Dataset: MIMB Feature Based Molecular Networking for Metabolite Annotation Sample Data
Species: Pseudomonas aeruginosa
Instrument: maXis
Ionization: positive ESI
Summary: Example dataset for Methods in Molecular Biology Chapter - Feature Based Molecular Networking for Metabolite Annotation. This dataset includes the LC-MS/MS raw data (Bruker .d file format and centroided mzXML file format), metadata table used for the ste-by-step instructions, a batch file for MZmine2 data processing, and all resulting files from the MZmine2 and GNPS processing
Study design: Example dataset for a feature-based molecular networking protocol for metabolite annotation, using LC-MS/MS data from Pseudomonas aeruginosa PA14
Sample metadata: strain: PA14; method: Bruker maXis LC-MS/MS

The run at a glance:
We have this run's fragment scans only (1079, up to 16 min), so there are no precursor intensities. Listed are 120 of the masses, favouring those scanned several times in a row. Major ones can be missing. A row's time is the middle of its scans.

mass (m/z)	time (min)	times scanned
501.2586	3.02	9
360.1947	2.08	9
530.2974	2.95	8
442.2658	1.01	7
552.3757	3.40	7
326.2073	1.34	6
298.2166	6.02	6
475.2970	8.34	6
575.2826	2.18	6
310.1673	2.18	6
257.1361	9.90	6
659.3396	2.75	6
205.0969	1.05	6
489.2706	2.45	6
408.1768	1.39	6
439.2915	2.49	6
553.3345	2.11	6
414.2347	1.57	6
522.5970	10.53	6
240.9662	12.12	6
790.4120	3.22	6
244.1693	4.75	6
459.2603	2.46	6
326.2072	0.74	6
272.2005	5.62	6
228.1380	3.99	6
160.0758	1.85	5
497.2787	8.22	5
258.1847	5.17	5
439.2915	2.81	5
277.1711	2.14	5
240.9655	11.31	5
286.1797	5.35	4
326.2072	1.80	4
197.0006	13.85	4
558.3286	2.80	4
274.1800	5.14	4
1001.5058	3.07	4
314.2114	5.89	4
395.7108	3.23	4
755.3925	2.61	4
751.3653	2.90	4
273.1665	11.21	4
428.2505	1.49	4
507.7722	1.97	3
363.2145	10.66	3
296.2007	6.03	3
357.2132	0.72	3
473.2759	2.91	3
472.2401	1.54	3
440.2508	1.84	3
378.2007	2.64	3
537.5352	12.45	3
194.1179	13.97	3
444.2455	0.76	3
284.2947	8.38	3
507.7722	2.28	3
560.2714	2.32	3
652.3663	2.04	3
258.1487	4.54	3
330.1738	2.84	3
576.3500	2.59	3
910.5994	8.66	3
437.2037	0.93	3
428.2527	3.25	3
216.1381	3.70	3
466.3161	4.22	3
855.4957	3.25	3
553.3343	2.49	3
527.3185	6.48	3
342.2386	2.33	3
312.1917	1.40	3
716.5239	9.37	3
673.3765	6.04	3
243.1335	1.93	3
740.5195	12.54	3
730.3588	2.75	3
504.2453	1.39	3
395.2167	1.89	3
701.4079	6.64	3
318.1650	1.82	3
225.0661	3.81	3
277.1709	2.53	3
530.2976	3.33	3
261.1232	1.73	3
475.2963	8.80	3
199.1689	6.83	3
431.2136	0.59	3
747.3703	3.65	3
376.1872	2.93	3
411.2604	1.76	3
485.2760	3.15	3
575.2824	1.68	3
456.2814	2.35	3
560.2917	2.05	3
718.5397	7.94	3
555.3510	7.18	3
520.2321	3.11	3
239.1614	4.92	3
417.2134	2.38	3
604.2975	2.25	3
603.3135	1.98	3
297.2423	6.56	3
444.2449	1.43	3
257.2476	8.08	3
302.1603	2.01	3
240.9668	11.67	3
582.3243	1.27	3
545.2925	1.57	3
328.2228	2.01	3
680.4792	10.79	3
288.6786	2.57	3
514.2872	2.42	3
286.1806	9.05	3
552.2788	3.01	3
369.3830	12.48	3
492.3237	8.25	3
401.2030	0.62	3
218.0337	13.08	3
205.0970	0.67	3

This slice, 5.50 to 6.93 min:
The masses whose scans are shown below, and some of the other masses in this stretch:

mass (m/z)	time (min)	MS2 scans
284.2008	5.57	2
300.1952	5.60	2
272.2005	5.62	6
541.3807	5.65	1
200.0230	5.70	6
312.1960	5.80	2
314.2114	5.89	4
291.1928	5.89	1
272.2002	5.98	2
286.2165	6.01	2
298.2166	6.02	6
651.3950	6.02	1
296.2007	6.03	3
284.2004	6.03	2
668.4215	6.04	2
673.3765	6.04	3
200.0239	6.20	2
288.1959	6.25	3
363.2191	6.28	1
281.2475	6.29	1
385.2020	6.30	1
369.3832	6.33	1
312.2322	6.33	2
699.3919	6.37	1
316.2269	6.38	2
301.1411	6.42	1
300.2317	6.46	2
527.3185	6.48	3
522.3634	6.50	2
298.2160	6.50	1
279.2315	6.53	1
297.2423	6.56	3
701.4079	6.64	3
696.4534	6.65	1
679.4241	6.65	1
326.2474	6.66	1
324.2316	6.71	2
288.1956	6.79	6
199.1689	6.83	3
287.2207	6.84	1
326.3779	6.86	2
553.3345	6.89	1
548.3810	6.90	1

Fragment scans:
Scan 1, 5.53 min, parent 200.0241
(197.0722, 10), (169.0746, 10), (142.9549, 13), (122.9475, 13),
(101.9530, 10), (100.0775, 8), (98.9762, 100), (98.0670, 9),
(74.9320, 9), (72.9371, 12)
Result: Likely inorganic or metal-containing ion. This scan alone may not settle the call. Confidence 0.78.

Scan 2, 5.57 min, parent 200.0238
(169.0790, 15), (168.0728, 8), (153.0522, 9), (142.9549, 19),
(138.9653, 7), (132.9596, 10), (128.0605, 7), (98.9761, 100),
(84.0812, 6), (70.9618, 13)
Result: Likely inorganic or metal-containing ion. Confidence 0.80.

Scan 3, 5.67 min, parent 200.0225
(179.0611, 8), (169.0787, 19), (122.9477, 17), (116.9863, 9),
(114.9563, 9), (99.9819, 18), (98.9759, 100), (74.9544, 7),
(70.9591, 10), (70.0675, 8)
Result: Likely inorganic or metal-containing ion. This scan alone may not settle the call. Confidence 0.78.

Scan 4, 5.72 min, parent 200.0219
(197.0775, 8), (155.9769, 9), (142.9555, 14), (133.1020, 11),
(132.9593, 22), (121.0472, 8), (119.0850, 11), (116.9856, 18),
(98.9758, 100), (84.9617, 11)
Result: Likely inorganic or metal-containing ion. This scan alone may not settle the call. Confidence 0.77.

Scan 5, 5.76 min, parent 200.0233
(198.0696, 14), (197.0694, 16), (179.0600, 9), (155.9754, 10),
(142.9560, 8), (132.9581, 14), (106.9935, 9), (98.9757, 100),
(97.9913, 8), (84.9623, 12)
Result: Likely inorganic or metal-containing ion. This scan alone may not settle the call. Confidence 0.78.

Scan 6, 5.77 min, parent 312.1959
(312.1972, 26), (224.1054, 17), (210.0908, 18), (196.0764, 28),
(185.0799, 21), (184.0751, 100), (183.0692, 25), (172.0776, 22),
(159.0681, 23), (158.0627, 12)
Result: Formula C20H25NO2 ([M+H]+), rings plus double bonds: 9. No structure assigned.
Peaks:
m/z 312.1972 C20H26NO2+ precursor
m/z 210.0908 C14H12NO+
m/z 196.0764 C13H10NO+
m/z 184.0751 C12H10NO+
m/z 183.0692 C12H9NO+•
m/z 159.0681 C10H9NO+•

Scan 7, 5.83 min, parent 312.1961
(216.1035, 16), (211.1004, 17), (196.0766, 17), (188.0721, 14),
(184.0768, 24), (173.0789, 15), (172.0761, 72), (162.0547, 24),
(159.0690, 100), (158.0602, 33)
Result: Ion C20H26NO2+, likely [M+H]+ of C20H25NO2; structure open. Confidence 0.84.
Ranked candidates for C20H25NO2 [M+H]+:
27% CJ-13, CC(C)=CCCC(C)=CC(O)c1cc(=O)c2ccccc2n1C
4% COn1c(CC=C(C)CCC=C(C)C)cc(=O)c2ccccc21 (in silico)
3% CCCC=CCC=CCCCc1cc(O)c2ccccc2[n+]1[O-] (in silico)
66% none of these
Peaks:
m/z 216.1035 C13H14NO2+
m/z 211.1004 C14H13NO+•
m/z 196.0766 C13H10NO+
m/z 188.0721 C11H10NO2+
m/z 184.0768 C12H10NO+
m/z 172.0761 C11H10NO+
m/z 162.0547 C9H8NO2+
m/z 159.0690 C10H9NO+•
m/z 158.0602 C10H8NO+

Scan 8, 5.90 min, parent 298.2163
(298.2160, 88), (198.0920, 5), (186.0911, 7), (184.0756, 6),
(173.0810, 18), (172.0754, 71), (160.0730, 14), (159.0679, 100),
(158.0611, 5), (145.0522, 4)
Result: Tentatively CCCCCCCCC=CCc1cc(=O)c2ccccc2[nH]1 or a related isomer (C20H27NO, [M+H]+). Confidence 0.53.
Peaks:
m/z 298.2160 C20H28NO+ precursor
m/z 198.0920 C13H12NO+
m/z 186.0911 C12H12NO+
m/z 184.0756 C12H10NO+
m/z 172.0754 C11H10NO+
m/z 159.0679 C10H9NO+•
m/z 158.0611 C10H8NO+

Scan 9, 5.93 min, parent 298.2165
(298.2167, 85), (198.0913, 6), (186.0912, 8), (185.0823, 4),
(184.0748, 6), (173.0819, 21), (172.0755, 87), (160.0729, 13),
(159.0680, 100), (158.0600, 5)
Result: Tentatively CCCCCCCCC=CCc1cc(=O)c2ccccc2[nH]1 or a related isomer (C20H27NO, [M+H]+). Confidence 0.53.
Peaks:
m/z 298.2167 C20H28NO+ precursor
m/z 198.0913 C13H12NO+
m/z 186.0912 C12H12NO+
m/z 184.0748 C12H10NO+
m/z 172.0755 C11H10NO+
m/z 159.0680 C10H9NO+•
m/z 158.0600 C10H8NO+

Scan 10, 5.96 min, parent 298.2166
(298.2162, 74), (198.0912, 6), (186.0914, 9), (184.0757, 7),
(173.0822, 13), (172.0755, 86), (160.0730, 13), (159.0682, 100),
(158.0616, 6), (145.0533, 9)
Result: Tentatively CCCCCCCCC=CCc1cc(=O)c2ccccc2[nH]1 or a related isomer (C20H27NO, [M+H]+). Confidence 0.53. Class: Quinolines and derivatives.
Peaks:
m/z 298.2162 C20H28NO+ precursor
m/z 198.0912 C13H12NO+
m/z 186.0914 C12H12NO+
m/z 184.0757 C12H10NO+
m/z 172.0755 C11H10NO+
m/z 159.0682 C10H9NO+•

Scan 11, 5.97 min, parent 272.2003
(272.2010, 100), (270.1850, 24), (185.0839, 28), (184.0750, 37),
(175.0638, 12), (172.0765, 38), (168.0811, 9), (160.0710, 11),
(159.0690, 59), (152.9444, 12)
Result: Unassigned.

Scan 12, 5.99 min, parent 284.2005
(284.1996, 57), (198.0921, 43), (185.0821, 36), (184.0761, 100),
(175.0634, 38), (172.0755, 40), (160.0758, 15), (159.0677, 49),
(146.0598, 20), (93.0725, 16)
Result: Formula candidates: C19H26NO+ 0.89. The first would be C19H25NO as [M+H]+. Assuming C19H26NO+: fragments: 198.0921 C13H12NO+, 184.0761 C12H10NO+, 172.0755 C11H10NO+, 160.0758 C10H10NO+, 146.0598 C9H8NO+.

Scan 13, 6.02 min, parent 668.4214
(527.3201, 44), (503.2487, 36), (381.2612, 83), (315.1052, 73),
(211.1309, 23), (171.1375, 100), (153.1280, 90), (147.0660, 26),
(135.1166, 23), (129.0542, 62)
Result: Ion C32H62NO13+, likely [M+NH4]+ of C32H58O13; structure open. Confidence 0.90.
Ranked candidates for C32H58O13 [M+NH4]+:
47% Rha-Rha-C10-C10, CCCCCCCC(CC(=O)O)OC(=O)CC(CCCCCCC)OC1OC(C)C(O)C(O)C1OC1OC(C)C(O)C(O)C1O
12% CCCCCCCC(CC(=O)O)OC(=O)CC(CCCCCCC)OC1OC(C)C(O)C(OC2OC(C)C(O)C(O)C2O)C1O
41% none of these
Peaks:
m/z 171.1375 C10H19O2+
m/z 153.1280 C10H17O+
m/z 147.0660 C6H11O4+
m/z 135.1166 C10H15+
m/z 129.0542 C6H9O3+

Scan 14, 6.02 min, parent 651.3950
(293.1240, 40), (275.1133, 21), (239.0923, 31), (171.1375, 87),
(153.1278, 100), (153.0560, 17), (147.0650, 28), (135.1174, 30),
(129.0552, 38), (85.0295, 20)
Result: Elutes with scan 13, and the two masses fit one molecule, C32H58O13, as [M+NH4]+ there and [M+H]+ here. That would make the ion C32H59O13+.
Ranked candidates for C32H58O13 [M+H]+:
49% Rha-Rha-C10-C10, CCCCCCCC(CC(=O)O)OC(=O)CC(CCCCCCC)OC1OC(C)C(O)C(O)C1OC1OC(C)C(O)C(O)C1O
8% CCCCCCCC(CC(=O)O)OC(=O)CC(CCCCCCC)OC1OC(C)C(O)C(OC2OC(C)C(O)C(O)C2O)C1O
43% none of these
Peaks:
m/z 293.1240 C12H21O8+
m/z 275.1133 C12H19O7+
m/z 239.0923 C12H15O5+
m/z 171.1375 C10H19O2+
m/z 153.1278 C10H17O+
m/z 153.0560 C8H9O3+
m/z 147.0650 C6H11O4+
m/z 135.1174 C10H15+
m/z 129.0552 C6H9O3+
m/z 85.0295 C4H5O2+

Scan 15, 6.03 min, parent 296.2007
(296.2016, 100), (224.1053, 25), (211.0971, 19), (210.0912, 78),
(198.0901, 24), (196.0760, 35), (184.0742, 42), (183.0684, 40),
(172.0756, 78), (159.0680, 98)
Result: Formula candidates: C20H26NO+ 0.80. The first would be C20H25NO as [M+H]+. Assuming C20H26NO+: assigned product ions: 210.0912 C14H12NO+, 196.0760 C13H10NO+, 172.0756 C11H10NO+.

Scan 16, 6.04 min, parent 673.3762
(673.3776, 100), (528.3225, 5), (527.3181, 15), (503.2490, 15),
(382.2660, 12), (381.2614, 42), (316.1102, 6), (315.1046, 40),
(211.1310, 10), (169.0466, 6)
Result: Appears at about the same time as scan 13, and the two masses fit one molecule, C32H58O13, as [M+NH4]+ there and [M+Na]+ here. Tentatively Rha-Rha-C10-C10, CCCCCCCC(CC(=O)O)OC(=O)CC(CCCCCCC)OC1OC(C)C(O)C(O)C1OC1OC(C)C(O)C(O)C1O or a related isomer (C32H58O13, [M+Na]+). Confidence 0.66.
Peaks:
m/z 673.3776 C32H58NaO13+ precursor
m/z 527.3181 C26H48NaO9+
m/z 381.2614 C20H38NaO5+
m/z 315.1046 C12H20NaO8+
m/z 211.1310 C10H20NaO3+
m/z 169.0466 C6H10NaO4+

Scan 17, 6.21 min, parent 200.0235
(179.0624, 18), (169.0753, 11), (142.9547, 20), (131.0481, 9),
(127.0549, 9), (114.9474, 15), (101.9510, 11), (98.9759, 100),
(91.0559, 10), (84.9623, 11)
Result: Unknown.

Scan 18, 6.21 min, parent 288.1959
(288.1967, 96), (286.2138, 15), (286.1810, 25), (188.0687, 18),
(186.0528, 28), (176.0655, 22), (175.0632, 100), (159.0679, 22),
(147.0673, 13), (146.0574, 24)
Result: The ion is C18H26NO2+.

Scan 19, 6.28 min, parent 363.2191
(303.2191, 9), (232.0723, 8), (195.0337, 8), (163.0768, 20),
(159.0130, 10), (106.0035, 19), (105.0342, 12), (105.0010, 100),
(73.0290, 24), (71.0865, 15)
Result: By mass alone: 73.0290 C3H5O2+, 71.0865 C5H11+.

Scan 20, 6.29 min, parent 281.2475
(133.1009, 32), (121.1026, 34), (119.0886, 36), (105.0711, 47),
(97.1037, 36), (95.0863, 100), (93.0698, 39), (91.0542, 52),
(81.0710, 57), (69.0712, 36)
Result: The ion is C18H33O2+. Confidence 1.00.
Peaks:
m/z 133.1009 C10H13+
m/z 105.0711 C8H9+
m/z 95.0863 C7H11+
m/z 93.0698 C7H9+
m/z 91.0542 C7H7+
m/z 81.0710 C6H9+
m/z 69.0712 C5H9+

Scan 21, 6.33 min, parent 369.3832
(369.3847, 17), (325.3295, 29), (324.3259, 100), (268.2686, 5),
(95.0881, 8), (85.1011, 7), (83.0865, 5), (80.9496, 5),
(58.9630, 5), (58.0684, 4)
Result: Ion C23H49N2O+, likely [M+H]+ of C23H48N2O; structure open. Confidence 0.86.
Ranked candidates for C23H48N2O [M+H]+:
47% Stearamidopropyl dimethylamine, CCCCCCCCCCCCCCCCCC(=O)NCCCN(C)C
13% N-[3-(dimethylamino)propyl]-16-methylheptadecanamide, CC(C)CCCCCCCCCCCCCCC(=O)NCCCN(C)C
5% N-[1-(dimethylamino)propan-2-yl]octadecanamide, CCCCCCCCCCCCCCCCCC(=O)NC(C)CN(C)C
35% none of these
Peaks:
m/z 369.3847 C23H49N2O+ precursor
m/z 324.3259 C21H42NO+
m/z 85.1011 C6H13+
m/z 83.0865 C6H11+

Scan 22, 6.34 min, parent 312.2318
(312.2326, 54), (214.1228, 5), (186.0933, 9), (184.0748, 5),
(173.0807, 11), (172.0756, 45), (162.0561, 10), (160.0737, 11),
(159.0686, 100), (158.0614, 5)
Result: Ion C21H30NO+, likely [M+H]+ of C21H29NO; structure open. Confidence 0.95.
Ranked candidates for C21H29NO [M+H]+:
8% 2-(3'-(2'-hexylcyclopropyl)propyl)-4-hydroxyquinoline, CCCCCCC1CC1CCCc1cc(=O)c2ccccc2[nH]1
7% CCCCCCCCCC=CCc1cc(=O)c2ccccc2[nH]1 (in silico)
85% none of these
Peaks:
m/z 312.2326 C21H30NO+ precursor
m/z 214.1228 C14H16NO+
m/z 184.0748 C12H10NO+
m/z 172.0756 C11H10NO+
m/z 159.0686 C10H9NO+•
m/z 158.0614 C10H8NO+

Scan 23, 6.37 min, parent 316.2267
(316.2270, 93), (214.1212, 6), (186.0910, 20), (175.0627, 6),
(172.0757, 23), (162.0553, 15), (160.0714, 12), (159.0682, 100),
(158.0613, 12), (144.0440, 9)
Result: Ion C20H30NO2+, likely [M+H]+ of C20H29NO2; structure open. Confidence 0.98.
Ranked candidates for C20H29NO2 [M+H]+:
13% CCCCCCCCCCCc1cc(O)c2ccccc2[n+]1[O-] (in silico)
87% none of these
Peaks:
m/z 316.2270 C20H30NO2+ precursor
m/z 186.0910 C12H12NO+
m/z 172.0757 C11H10NO+
m/z 162.0553 C9H8NO2+
m/z 159.0682 C10H9NO+•
m/z 158.0613 C10H8NO+
m/z 144.0440 C9H6NO+

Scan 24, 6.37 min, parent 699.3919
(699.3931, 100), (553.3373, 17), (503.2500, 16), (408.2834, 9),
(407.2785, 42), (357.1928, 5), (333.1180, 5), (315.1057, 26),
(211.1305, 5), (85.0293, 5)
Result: Ion C34H60NaO13+, likely [M+Na]+ of C34H60O13; structure open. Confidence 0.96.
Ranked candidates for C34H60O13 [M+Na]+:
12% CCCCCCCC=CC(CC(=O)O)OC(=O)CC(CCCCCCC)OC1OC(C)C(O)C(O)C1OC1OC(C)C(O)C(O)C1O (in silico)
88% none of these
Peaks:
m/z 699.3931 C34H60NaO13+ precursor
m/z 357.1928 C18H29O7+
m/z 315.1057 C12H20NaO8+
m/z 211.1305 C10H20NaO3+
m/z 85.0293 C4H5O2+

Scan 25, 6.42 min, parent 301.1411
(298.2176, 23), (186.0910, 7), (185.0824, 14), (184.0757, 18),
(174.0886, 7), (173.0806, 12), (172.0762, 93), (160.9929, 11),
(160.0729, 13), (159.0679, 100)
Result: The ion is C16H22NaO4+. This ion alone may not settle the call.

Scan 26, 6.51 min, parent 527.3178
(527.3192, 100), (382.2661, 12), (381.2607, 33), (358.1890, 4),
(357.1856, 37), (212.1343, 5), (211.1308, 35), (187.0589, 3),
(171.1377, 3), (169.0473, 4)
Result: Ion formula probably C26H48NaO9+. This scan alone may not settle the call. Confidence 0.81.
Peaks:
m/z 527.3192 C26H48NaO9+ precursor
m/z 381.2607 C20H38NaO5+
m/z 211.1308 C10H20NaO3+
m/z 187.0589 C6H12NaO5+
m/z 171.1377 C10H19O2+
m/z 169.0473 C6H10NaO4+

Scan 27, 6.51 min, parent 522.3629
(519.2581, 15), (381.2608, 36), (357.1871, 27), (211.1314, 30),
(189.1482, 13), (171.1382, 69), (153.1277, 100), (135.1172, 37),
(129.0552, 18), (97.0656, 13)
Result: Tentatively Rha-C10-C10, CCCCCCCC(CC(=O)O)OC(=O)CC(CCCCCCC)OC1OC(C)C(O)C(O)C1O or a related isomer (C26H48O9, [M+NH4]+). Confidence 0.65.
Peaks:
m/z 189.1482 C10H21O3+
m/z 171.1382 C10H19O2+
m/z 153.1277 C10H17O+
m/z 135.1172 C10H15+
m/z 129.0552 C6H9O3+
m/z 97.0656 C6H9O+

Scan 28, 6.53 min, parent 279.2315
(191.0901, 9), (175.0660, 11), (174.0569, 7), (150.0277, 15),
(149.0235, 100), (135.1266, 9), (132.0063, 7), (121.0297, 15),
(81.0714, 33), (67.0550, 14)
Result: Ion formula probably C18H31O2+. Much of the strong signal is not assigned to this ion.

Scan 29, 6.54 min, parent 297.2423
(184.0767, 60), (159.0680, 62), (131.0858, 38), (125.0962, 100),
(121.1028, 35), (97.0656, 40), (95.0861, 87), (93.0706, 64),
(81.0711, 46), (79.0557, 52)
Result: Level 3: C18H32O3 | [M+H]+ | FA 18:2;O or isomer. The places of the oxygens and of any double bond are not determined.
Peaks:
m/z 131.0858 C10H11+
m/z 125.0962 C8H13O+
m/z 97.0656 C6H9O+
m/z 95.0861 C7H11+
m/z 93.0706 C7H9+
m/z 81.0711 C6H9+

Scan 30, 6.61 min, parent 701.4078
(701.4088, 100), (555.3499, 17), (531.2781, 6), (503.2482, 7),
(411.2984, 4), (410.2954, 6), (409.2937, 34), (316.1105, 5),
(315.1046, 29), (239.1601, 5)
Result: Tentatively CCCCCCCCCC(CC(=O)O)OC(=O)CC(CCCCCCC)OC1OC(C)C(O)C(O)C1OC1OC(C)C(O)C(O)C1O or a related isomer (C34H62O13, [M+Na]+). Confidence 0.52.
Ranked candidates for C34H62O13 [M+Na]+:
38% CCCCCCCCCC(CC(=O)O)OC(=O)CC(CCCCCCC)OC1OC(C)C(O)C(O)C1OC1OC(C)C(O)C(O)C1O
62% none of these
Peaks:
m/z 701.4088 C34H62NaO13+ precursor
m/z 555.3499 C28H52NaO9+

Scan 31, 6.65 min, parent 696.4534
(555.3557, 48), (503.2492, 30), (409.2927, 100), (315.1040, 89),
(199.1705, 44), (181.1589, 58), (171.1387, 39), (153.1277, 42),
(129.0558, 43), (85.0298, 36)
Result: Comes out with scan 30, and together they fit one molecule, C34H62O13, as [M+Na]+ there and [M+NH4]+ here. The ion is then C34H66NO13+.
Ranked candidates for C34H62O13 [M+NH4]+:
9% CCCCCCCCCC(CC(=O)OC(CCCCCCC)CC(=O)O)OC1OC(C)C(O)C(O)C1OC1OC(C)C(O)C(O)C1O
7% CCCCCCCCCC(CC(=O)O)OC(=O)CC(CCCCCCC)OC1OC(C)C(O)C(O)C1OC1OC(C)C(O)C(O)C1O
4% CCCCCCCCCC(CC(=O)O)OC(=O)CC(CCCCCCC)OC1OC(C)C(O)C(O)C1(O)C1OC(C)C(O)C(O)C1O
80% none of these
Peaks:
m/z 315.1040 C21H15O3+
m/z 199.1705 C12H23O2+
m/z 181.1589 C12H21O+
m/z 171.1387 C10H19O2+
m/z 153.1277 C10H17O+
m/z 129.0558 C6H9O3+

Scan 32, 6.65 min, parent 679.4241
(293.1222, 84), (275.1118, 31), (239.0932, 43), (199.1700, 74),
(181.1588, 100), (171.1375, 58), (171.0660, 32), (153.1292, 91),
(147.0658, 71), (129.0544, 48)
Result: Comes out with scan 30, and together they fit one molecule, C34H62O13, as [M+Na]+ there and [M+H]+ here. Without that clue: Tentatively CCCCCCCCCC(CC(=O)OC(CCCCCCC)CC(=O)O)OC1OC(C)C(O)C(O)C1OC1OC(C)C(O)C(O)C1O or a related isomer (C34H62O13, [M+H]+). Confidence 0.52.
Ranked candidates for C34H62O13 [M+H]+:
18% CCCCCCCCCC(CC(=O)OC(CCCCCCC)CC(=O)O)OC1OC(C)C(O)C(O)C1OC1OC(C)C(O)C(O)C1O
14% CCCCCCCCCC(CC(=O)O)OC(=O)CC(CCCCCCC)OC1OC(C)C(O)C(O)C1OC1OC(C)C(O)C(O)C1O
68% none of these
Peaks:
m/z 293.1222 C12H21O8+
m/z 275.1118 C12H19O7+
m/z 239.0932 C12H15O5+
m/z 199.1700 C12H23O2+
m/z 181.1588 C12H21O+
m/z 171.1375 C10H19O2+
m/z 171.0660 C8H11O4+
m/z 147.0658 C6H11O4+
m/z 129.0544 C6H9O3+

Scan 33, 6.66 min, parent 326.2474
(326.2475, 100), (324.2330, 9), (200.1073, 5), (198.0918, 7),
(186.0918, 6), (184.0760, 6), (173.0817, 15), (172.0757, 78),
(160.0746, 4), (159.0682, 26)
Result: Ion C22H32NO+, likely [M+H]+ of C22H31NO; structure open. Confidence 0.96.
Peaks:
m/z 326.2475 C22H32NO+ precursor
m/z 200.1073 C13H14NO+
m/z 198.0918 C13H12NO+
m/z 186.0918 C12H12NO+
m/z 184.0760 C12H10NO+
m/z 172.0757 C11H10NO+
m/z 159.0682 C10H9NO+•

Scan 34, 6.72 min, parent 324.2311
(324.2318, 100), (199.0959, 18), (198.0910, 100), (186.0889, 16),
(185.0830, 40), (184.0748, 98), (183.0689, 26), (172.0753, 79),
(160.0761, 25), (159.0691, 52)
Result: Formula candidates: C22H30NO+ 0.86. The first would be C22H29NO as [M+H]+. Assuming C22H30NO+: assigned product ions: 198.0910 C13H12NO+, 184.0748 C12H10NO+, 172.0753 C11H10NO+, 160.0761 C10H10NO+.

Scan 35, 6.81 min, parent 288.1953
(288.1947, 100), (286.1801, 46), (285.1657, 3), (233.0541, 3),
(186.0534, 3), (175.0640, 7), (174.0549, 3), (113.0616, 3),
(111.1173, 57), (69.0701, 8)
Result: Ion formula probably C18H26NO2+. Confidence 0.86.
Peaks:
m/z 288.1947 C18H26NO2+ precursor
m/z 175.0640 C10H9NO2+•
m/z 174.0549 C10H8NO2+
m/z 111.1173 C8H15+
m/z 69.0701 C5H9+

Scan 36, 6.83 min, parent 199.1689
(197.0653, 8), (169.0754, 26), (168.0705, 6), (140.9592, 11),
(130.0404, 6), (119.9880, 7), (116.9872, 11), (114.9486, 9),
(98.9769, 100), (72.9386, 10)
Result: Ion formula probably C12H23O2+. Much of the strong signal is not assigned to this ion.

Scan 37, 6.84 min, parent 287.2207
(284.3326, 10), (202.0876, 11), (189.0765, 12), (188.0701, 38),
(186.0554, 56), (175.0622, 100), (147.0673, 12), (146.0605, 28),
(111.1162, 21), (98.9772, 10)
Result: Ion formula probably C16H31O4+. Much of the strong signal is not assigned to this ion.

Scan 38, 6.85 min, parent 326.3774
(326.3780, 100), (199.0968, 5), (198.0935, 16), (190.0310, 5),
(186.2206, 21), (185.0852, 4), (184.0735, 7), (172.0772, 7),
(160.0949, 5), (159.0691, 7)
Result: No annotation.

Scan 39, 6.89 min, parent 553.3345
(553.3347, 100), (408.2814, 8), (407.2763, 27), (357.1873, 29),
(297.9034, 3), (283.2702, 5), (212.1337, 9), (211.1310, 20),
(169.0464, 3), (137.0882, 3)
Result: Ion C28H50NaO9+, likely [M+Na]+ of C28H50O9; structure open. This scan alone may not settle the call. Confidence 0.92.
Ranked candidates for C28H50O9 [M+Na]+:
11% CCCCCCC=CCC(CC(=O)OC(CCCCCCC)CC(=O)O)OC1OC(C)C(O)C(O)C1O
10% CCCCCCCC=CC(CC(=O)O)OC(=O)CC(CCCCCCC)OC1OC(C)C(O)C(O)C1O (in silico)
79% none of these
Peaks:
m/z 553.3347 C28H50NaO9+ precursor
m/z 407.2763 C22H40NaO5+
m/z 357.1873 C16H30NaO7+
m/z 211.1310 C10H20NaO3+
m/z 169.0464 C6H10NaO4+

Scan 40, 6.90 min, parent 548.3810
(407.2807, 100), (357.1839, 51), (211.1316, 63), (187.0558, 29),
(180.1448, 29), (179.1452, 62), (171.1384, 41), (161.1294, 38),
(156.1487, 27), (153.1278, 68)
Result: Elutes with scan 39, and together they fit one molecule, C28H50O9, as [M+Na]+ there and [M+NH4]+ here. The ion is then C28H54NO9+.

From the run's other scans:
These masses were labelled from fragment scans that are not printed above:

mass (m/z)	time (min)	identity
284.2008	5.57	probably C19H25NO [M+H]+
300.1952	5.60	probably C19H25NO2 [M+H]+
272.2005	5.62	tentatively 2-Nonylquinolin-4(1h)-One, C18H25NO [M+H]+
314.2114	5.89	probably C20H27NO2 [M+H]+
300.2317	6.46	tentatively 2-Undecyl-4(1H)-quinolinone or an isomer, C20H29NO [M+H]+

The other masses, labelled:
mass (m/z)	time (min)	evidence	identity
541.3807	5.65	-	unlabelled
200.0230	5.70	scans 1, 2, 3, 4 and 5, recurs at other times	probably an inorganic or metal-containing ion (perhaps background, or a peak's tail)
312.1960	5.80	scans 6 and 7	probably C20H25NO2 [M+H]+
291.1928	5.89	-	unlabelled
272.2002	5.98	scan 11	unlabelled
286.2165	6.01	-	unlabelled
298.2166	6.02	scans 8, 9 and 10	tentatively CCCCCCCCC=CCc1cc(=O)c2ccccc2[nH]1 or an isomer, C20H27NO [M+H]+
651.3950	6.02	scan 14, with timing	probably [M+H]+ of the molecule that gives 673.3765 (tentatively Rha-Rha-C10-C10 or an isomer)
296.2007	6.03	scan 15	unlabelled
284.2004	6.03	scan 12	unlabelled
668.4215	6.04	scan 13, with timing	probably [M+NH4]+ of the molecule that gives 673.3765 (tentatively Rha-Rha-C10-C10 or an isomer)
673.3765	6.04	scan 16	tentatively Rha-Rha-C10-C10 or an isomer, C32H58O13 [M+Na]+
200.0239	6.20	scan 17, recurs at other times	unlabelled (perhaps background, or a peak's tail)
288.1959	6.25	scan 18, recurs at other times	probably C18H26NO2+ (perhaps background, or a peak's tail)
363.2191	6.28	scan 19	unlabelled
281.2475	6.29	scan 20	C18H33O2+
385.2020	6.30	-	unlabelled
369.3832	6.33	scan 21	probably C23H48N2O [M+H]+
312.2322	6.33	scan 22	probably C21H29NO [M+H]+
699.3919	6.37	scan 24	probably C34H60O13 [M+Na]+
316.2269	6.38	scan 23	probably C20H29NO2 [M+H]+
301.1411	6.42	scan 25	probably C16H22NaO4+
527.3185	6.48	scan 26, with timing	probably [M+Na]+ of the molecule that gives 522.3634 (tentatively Rha-C10-C10 or an isomer)
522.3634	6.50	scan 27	tentatively Rha-C10-C10 or an isomer, C26H48O9 [M+NH4]+
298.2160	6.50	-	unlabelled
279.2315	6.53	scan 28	tentatively C18H31O2+ (the spectrum may be mixed)
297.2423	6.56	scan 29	tentatively FA 18:2;O or an isomer, C18H32O3 [M+H]+
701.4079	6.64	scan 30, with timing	tentatively CCCCCCCCCC(CC(=O)O)OC(=O)CC(CCCCCCC)OC1OC(C)C(O)C(O)C1OC1OC(C)C(O)C(O)C1O or an isomer, C34H62O13 [M+Na]+, though it may just be [M+Na]+ of the molecule that gives 679.4241 (C34H62O13)
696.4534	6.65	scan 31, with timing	probably [M+NH4]+ of the molecule that gives 679.4241 (C34H62O13)
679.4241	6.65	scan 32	tentatively CCCCCCCCCC(CC(=O)OC(CCCCCCC)CC(=O)O)OC1OC(C)C(O)C(O)C1OC1OC(C)C(O)C(O)C1O or an isomer, C34H62O13 [M+H]+
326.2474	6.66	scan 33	probably C22H31NO [M+H]+
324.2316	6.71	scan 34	unlabelled
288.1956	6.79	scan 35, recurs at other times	tentatively C18H26NO2+ (perhaps background, or a peak's tail)
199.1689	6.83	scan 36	tentatively C12H23O2+ (the spectrum may be mixed)
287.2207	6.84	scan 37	tentatively C16H31O4+ (the spectrum may be mixed)
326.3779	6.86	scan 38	unlabelled
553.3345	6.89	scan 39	probably C28H50O9 [M+Na]+
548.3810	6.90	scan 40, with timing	probably [M+NH4]+ of the molecule that gives 553.3345 (C28H50O9)

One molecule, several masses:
- At 6.04 min, 3 masses probably come from one molecule, tentatively Rha-Rha-C10-C10 or an isomer (C32H58O13): 673.3765 [M+Na]+, 651.3950 [M+H]+ and 668.4215 [M+NH4]+.
- At 6.50 min, 2 masses probably come from one molecule, tentatively Rha-C10-C10 or an isomer (C26H48O9): 522.3634 [M+NH4]+ and 527.3185 [M+Na]+.
- At 6.65 min, 2 masses probably come from one molecule, tentatively CCCCCCCCCC(CC(=O)OC(CCCCCCC)CC(=O)O)OC1OC(C)C(O)C(O)C1OC1OC(C)C(O)C(O)C1O or an isomer (C34H62O13): 679.4241 [M+H]+ and 696.4534 [M+NH4]+.
- At 6.89 min, 2 masses probably come from one molecule, C28H50O9: 553.3345 [M+Na]+ and 548.3810 [M+NH4]+.